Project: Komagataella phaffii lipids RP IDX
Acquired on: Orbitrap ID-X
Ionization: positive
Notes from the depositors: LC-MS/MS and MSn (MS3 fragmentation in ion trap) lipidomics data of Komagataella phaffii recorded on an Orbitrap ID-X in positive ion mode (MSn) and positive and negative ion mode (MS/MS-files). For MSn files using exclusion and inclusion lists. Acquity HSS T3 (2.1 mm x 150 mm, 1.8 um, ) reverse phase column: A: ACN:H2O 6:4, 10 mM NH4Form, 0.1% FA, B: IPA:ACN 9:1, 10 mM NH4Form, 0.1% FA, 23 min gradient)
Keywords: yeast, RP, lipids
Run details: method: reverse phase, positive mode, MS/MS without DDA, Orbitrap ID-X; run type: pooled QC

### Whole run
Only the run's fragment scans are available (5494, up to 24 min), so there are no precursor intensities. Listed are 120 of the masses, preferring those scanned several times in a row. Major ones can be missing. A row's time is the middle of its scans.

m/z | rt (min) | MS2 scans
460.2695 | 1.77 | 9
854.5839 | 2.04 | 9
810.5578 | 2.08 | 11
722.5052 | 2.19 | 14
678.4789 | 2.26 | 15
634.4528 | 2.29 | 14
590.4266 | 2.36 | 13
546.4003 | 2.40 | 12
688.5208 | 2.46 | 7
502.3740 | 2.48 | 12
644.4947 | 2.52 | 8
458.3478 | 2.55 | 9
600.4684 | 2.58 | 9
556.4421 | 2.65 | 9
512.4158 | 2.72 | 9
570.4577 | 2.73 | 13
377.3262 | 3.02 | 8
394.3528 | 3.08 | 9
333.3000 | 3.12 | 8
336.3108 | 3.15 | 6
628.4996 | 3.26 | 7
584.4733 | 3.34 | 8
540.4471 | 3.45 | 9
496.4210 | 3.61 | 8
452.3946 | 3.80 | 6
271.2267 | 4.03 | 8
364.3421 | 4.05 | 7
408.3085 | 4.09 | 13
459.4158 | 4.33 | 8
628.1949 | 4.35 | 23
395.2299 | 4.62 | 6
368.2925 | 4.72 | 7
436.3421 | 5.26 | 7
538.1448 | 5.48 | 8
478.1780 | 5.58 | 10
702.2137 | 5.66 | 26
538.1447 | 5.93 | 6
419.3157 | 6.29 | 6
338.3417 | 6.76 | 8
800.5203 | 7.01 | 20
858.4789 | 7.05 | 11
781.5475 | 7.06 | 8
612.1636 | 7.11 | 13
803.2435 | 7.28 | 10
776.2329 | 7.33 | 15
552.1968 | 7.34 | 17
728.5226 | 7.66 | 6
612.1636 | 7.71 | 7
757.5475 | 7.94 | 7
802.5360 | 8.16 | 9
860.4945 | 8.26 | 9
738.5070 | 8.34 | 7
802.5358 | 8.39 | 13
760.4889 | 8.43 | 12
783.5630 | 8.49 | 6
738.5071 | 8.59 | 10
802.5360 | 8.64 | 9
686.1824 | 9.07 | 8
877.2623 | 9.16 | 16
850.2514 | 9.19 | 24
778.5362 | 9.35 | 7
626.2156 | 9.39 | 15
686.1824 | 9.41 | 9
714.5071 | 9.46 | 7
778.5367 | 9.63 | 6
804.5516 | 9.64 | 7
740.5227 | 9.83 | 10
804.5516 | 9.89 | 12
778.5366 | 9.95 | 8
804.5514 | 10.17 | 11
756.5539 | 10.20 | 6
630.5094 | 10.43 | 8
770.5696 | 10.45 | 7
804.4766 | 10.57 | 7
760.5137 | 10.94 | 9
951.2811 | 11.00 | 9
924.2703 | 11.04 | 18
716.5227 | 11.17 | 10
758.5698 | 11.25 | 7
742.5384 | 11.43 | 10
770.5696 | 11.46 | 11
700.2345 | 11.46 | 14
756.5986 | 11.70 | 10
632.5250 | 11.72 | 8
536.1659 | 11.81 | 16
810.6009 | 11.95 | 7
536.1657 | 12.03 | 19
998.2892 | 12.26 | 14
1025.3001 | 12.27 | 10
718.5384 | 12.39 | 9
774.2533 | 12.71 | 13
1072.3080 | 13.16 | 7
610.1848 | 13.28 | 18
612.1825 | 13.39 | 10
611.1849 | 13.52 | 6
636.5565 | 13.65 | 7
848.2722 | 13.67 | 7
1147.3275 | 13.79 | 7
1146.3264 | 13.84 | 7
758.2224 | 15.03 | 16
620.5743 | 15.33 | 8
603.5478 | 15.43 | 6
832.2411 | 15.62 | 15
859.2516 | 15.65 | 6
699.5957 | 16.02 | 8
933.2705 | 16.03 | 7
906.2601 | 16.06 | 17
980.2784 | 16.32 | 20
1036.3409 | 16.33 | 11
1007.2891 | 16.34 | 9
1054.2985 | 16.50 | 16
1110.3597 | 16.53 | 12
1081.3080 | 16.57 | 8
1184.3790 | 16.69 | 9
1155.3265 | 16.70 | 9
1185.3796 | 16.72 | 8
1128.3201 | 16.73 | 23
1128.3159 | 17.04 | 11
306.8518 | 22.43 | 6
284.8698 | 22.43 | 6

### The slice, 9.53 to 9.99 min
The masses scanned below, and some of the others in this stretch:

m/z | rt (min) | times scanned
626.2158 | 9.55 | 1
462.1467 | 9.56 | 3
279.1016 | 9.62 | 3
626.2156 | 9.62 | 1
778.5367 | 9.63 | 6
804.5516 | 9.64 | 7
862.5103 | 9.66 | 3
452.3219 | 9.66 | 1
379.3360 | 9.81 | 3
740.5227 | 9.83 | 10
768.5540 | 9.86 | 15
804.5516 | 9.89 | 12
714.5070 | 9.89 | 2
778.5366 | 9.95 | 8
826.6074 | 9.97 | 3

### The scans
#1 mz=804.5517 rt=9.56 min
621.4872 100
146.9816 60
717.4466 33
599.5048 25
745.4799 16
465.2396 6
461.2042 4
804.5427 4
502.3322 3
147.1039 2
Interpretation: C44H80NNaO8P+; most likely C44H80NO8P as [M+Na]+. No structure assigned.
Peak formulas, by exact mass:
- 146.9816 = C2H5NaO4P+
- 461.2042 = C23H35NaO6P+
- 465.2396 = C25H38O6P+
- 599.5048 = C42H65NO+•
- 621.4872 = C41H65O4+
- 717.4466 = C39H67NaO8P+
- 804.5427 = C44H80NNaO8P+ (precursor)

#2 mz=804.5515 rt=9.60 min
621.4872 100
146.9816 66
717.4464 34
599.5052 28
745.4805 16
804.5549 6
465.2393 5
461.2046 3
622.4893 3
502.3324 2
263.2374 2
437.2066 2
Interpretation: C44H80NNaO8P+; most likely C44H80NO8P as [M+Na]+. No structure assigned.
Peak formulas, by exact mass:
- 146.9816 = C2H5NaO4P+
- 465.2393 = C25H38O6P+
- 599.5052 = C42H65NO+•
- 621.4872 = C41H65O4+
- 717.4464 = C39H67NaO8P+
- 804.5549 = C44H80NNaO8P+ (precursor)

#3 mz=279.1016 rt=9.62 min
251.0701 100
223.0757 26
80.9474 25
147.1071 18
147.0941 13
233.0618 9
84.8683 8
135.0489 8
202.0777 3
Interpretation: Ion formula probably C18H15O3+.
Peak formulas, by exact mass:
- 223.0757 = C15H11O2+
- 251.0701 = C16H11O3+

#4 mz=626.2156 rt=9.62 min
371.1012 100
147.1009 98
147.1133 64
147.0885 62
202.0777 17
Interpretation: Likely siloxane background ion. A better scan would help confirm this.

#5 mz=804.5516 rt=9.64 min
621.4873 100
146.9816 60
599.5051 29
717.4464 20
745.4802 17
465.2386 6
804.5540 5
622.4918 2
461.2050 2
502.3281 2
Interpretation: C44H80NNaO8P+; most likely C44H80NO8P as [M+Na]+. No structure assigned. Likely class: Glycerophospholipids.
Peak formulas, by exact mass:
- 146.9816 = C2H5NaO4P+
- 465.2386 = C25H38O6P+
- 599.5051 = C42H65NO+•
- 621.4873 = C41H65O4+
- 717.4464 = C39H67NaO8P+
- 804.5540 = C44H80NNaO8P+ (precursor)

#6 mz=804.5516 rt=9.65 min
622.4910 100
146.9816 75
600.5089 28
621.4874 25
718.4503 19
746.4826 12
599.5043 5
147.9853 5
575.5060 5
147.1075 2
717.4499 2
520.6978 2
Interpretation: Probably PC 36:4, C44H80NO8P, as [M+Na]+.
Peak formulas, by exact mass:
- 146.9816 = C2H5NaO4P+
- 621.4874 = C41H65O4+
- 622.4910 = C35H70NNaO4P+
- 746.4826 = C41H72NaO8P+•

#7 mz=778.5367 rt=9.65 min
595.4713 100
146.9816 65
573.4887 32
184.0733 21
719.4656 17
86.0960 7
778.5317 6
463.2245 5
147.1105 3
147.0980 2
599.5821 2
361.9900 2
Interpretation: Ion formula probably C42H78NNaO8P+. Likely class: Glycerophospholipids.
Peak formulas, by exact mass:
- 86.0960 = C5H12N+
- 146.9816 = C2H5NaO4P+
- 573.4887 = C40H63NO+•
- 595.4713 = C39H63O4+
- 778.5317 = C42H78NNaO8P+ (precursor)

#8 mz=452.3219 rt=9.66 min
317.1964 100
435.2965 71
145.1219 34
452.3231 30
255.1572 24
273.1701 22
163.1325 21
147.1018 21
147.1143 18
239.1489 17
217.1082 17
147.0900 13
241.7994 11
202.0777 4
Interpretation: Ion formula probably C22H46NO8+.

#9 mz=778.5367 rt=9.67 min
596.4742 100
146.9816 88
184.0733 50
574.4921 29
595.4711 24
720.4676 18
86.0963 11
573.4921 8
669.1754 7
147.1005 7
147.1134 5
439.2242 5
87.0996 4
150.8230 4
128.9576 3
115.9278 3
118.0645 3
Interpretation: Ion formula probably C44H77NO8P+.

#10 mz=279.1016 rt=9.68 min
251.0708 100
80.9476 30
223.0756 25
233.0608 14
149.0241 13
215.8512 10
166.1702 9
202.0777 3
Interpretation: Ion formula probably C18H15O3+.
Peak formulas, by exact mass:
- 223.0756 = C15H11O2+
- 251.0708 = C16H11O3+

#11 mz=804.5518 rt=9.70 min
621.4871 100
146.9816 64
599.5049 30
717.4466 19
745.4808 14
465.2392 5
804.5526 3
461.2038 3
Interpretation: C44H80NNaO8P+; most likely C44H80NO8P as [M+Na]+. No structure assigned. Likely class: Glycerophospholipids.
Peak formulas, by exact mass:
- 146.9816 = C2H5NaO4P+
- 465.2392 = C25H38O6P+
- 599.5049 = C42H65NO+•
- 621.4871 = C41H65O4+
- 717.4466 = C39H67NaO8P+
- 804.5526 = C44H80NNaO8P+ (precursor)

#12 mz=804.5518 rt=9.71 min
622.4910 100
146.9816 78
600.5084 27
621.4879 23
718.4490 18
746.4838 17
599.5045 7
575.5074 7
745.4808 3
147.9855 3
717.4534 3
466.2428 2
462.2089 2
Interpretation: Probably PC 36:4, C44H80NO8P, as [M+Na]+.
Peak formulas, by exact mass:
- 146.9816 = C2H5NaO4P+
- 600.5084 = C33H72NNaO4P+
- 621.4879 = C41H65O4+
- 622.4910 = C35H70NNaO4P+
- 746.4838 = C41H72NaO8P+•

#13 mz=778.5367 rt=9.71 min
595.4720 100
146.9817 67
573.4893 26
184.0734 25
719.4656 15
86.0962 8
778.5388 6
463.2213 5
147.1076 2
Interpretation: Ion formula probably C42H78NNaO8P+.
Peak formulas, by exact mass:
- 86.0962 = C5H12N+
- 146.9817 = C2H5NaO4P+
- 463.2213 = C23H37NaO6P+
- 573.4893 = C40H63NO+•
- 595.4720 = C39H63O4+
- 778.5388 = C42H78NNaO8P+ (precursor)

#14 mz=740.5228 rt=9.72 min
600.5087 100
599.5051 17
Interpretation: The ion is C41H75NO8P+.
Peak formulas, by exact mass:
- 600.5087 = C35H71NO4P+

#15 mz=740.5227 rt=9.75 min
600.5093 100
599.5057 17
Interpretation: The ion is C41H75NO8P+. Likely class: Glycerophospholipids.
Peak formulas, by exact mass:
- 600.5093 = C35H71NO4P+

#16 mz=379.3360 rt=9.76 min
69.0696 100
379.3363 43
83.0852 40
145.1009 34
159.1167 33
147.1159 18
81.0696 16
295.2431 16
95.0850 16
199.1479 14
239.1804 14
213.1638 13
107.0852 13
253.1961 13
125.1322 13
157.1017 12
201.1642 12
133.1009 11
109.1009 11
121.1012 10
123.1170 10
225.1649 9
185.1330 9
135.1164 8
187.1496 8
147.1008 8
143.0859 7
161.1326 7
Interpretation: The ion is C28H43+.
Peak formulas, by exact mass:
- 69.0696 = C5H9+
- 81.0696 = C6H9+
- 83.0852 = C6H11+
- 95.0850 = C7H11+
- 107.0852 = C8H11+
- 109.1009 = C8H13+
- 121.1012 = C9H13+
- 123.1170 = C9H15+
- 125.1322 = C9H17+
- 133.1009 = C10H13+
- 135.1164 = C10H15+
- 143.0859 = C11H11+
- 145.1009 = C11H13+
- 147.1159 = C11H15+
- 157.1017 = C12H13+
- 159.1167 = C12H15+
- 161.1326 = C12H17+
- 185.1330 = C14H17+
- 199.1479 = C15H19+
- 201.1642 = C15H21+
- 213.1638 = C16H21+
- 379.3363 = C28H43+ (precursor)
Structure candidates, most likely first:
- 26% Ergosterol, CC(C)C(C)C=CC(C)C1CCC2C3=CC=C4CC(O)CCC4(C)C3CCC21C as [M+H-H2O]+
- 8% CC(C)C(C)C=CC(C)C1CCC2C3C(O)C=C4CC(O)CCC4(C)C3CCC12C as [M+H-2H2O]+
- 4% CC1=C(C=CC2=CCCC3(C)C2CCC3C(C)C=CC(C)C(C)C)CC(O)CC1 as [M+H-H2O]+
- 3% ergosta-7,22-diene-3beta,6beta-diol, CC(C)C(C)C=CC(C)C1CCC2C3=CC(O)C4CC(O)CCC4(C)C3CCC21C as [M+H-2H2O]+
- 59% other

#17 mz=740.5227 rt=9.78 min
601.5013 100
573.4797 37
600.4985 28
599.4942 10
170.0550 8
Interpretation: Ion formula probably C41H75NO8P+.

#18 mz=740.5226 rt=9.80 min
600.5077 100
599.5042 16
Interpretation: The ion is C41H75NO8P+.

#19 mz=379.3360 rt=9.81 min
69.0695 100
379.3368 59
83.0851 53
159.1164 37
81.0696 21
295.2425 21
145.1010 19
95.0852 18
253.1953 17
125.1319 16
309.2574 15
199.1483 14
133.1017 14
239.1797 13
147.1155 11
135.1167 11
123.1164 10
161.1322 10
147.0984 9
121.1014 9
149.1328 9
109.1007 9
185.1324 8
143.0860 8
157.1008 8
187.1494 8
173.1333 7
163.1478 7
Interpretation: The ion is C28H43+. Likely class: Steroids and steroid derivatives.
Peak formulas, by exact mass:
- 69.0695 = C5H9+
- 81.0696 = C6H9+
- 83.0851 = C6H11+
- 95.0852 = C7H11+
- 109.1007 = C8H13+
- 121.1014 = C9H13+
- 123.1164 = C9H15+
- 125.1319 = C9H17+
- 133.1017 = C10H13+
- 135.1167 = C10H15+
- 143.0860 = C11H11+
- 145.1010 = C11H13+
- 149.1328 = C11H17+
- 157.1008 = C12H13+
- 159.1164 = C12H15+
- 161.1322 = C12H17+
- 163.1478 = C12H19+
- 185.1324 = C14H17+
- 199.1483 = C15H19+
- 239.1797 = C18H23+
- 253.1953 = C19H25+
- 309.2574 = C23H33+
- 379.3368 = C28H43+ (precursor)
Structure candidates, most likely first:
- 26% Ergosterol, CC(C)C(C)C=CC(C)C1CCC2C3=CC=C4CC(O)CCC4(C)C3CCC21C as [M+H-H2O]+
- 8% CC(C)C(C)C=CC(C)C1CCC2C3C(O)C=C4CC(O)CCC4(C)C3CCC12C as [M+H-2H2O]+
- 4% CC1=C(C=CC2=CCCC3(C)C2CCC3C(C)C=CC(C)C(C)C)CC(O)CC1 as [M+H-H2O]+
- 3% ergosta-7,22-diene-3beta,6beta-diol, CC(C)C(C)C=CC(C)C1CCC2C3=CC(O)C4CC(O)CCC4(C)C3CCC21C as [M+H-2H2O]+
- 59% other

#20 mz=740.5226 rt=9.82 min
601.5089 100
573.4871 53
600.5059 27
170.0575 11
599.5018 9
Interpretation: Probably PE 36:4, C41H74NO8P, as [M+H]+.
Peak formulas, by exact mass:
- 170.0575 = C4H13NO4P+
- 573.4871 = C37H65O4+
- 599.5018 = C39H67O4+

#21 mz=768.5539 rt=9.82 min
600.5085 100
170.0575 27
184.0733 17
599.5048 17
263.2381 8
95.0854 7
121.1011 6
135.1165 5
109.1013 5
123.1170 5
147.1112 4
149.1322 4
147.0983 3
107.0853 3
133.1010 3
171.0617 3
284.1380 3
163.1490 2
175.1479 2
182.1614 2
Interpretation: [M+H]+ of C43H78NO8P; a weak lead is CCCCCC=CCC=CCCCCCCCC(=O)OCC(COP(=O)(O)OCCN(C)C)OC(=O)CCCCCCCC=CCC=CCCCCC or something close to it.
Peak formulas, by exact mass:
- 95.0854 = C7H11+
- 109.1013 = C8H13+
- 121.1011 = C9H13+
- 123.1170 = C9H15+
- 135.1165 = C10H15+
- 170.0575 = C4H13NO4P+
- 184.0733 = C5H15NO4P+
- 599.5048 = C42H65NO+•
- 600.5085 = C39H68O4+•

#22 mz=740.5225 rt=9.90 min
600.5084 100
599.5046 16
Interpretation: The ion is C41H75NO8P+.
Peak formulas, by exact mass:
- 600.5084 = C39H68O4+•

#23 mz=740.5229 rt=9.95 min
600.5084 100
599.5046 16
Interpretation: The ion is C41H75NO8P+.
Peak formulas, by exact mass:
- 600.5084 = C39H68O4+•

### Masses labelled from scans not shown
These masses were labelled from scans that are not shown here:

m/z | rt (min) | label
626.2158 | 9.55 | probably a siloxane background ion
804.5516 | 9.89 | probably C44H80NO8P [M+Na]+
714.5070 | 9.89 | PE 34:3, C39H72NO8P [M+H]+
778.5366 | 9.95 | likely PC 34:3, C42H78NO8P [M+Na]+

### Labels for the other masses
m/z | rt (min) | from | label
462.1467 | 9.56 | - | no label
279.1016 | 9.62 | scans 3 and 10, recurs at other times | tentatively C18H15O3+ (perhaps background, or a peak's tail)
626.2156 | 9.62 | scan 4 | probably a siloxane background ion
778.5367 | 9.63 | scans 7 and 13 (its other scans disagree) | tentatively C42H78NNaO8P+
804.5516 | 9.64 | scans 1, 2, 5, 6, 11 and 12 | likely PC 36:4, C44H80NO8P [M+Na]+
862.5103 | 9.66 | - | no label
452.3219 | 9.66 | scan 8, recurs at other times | tentatively C22H46NO8+ (perhaps background, or a peak's tail)
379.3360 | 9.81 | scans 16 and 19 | C28H43+
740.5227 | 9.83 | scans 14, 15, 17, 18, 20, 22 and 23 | likely PE 36:4, C41H74NO8P [M+H]+
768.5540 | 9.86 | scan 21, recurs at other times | tentatively CCCCCC=CCC=CCCCCCCCC(=O)OCC(COP(=O)(O)OCCN(C)C)OC(=O)CCCCCCCC=CCC=CCCCCC or an isomer, C43H78NO8P [M+H]+ (perhaps background, or a peak's tail)
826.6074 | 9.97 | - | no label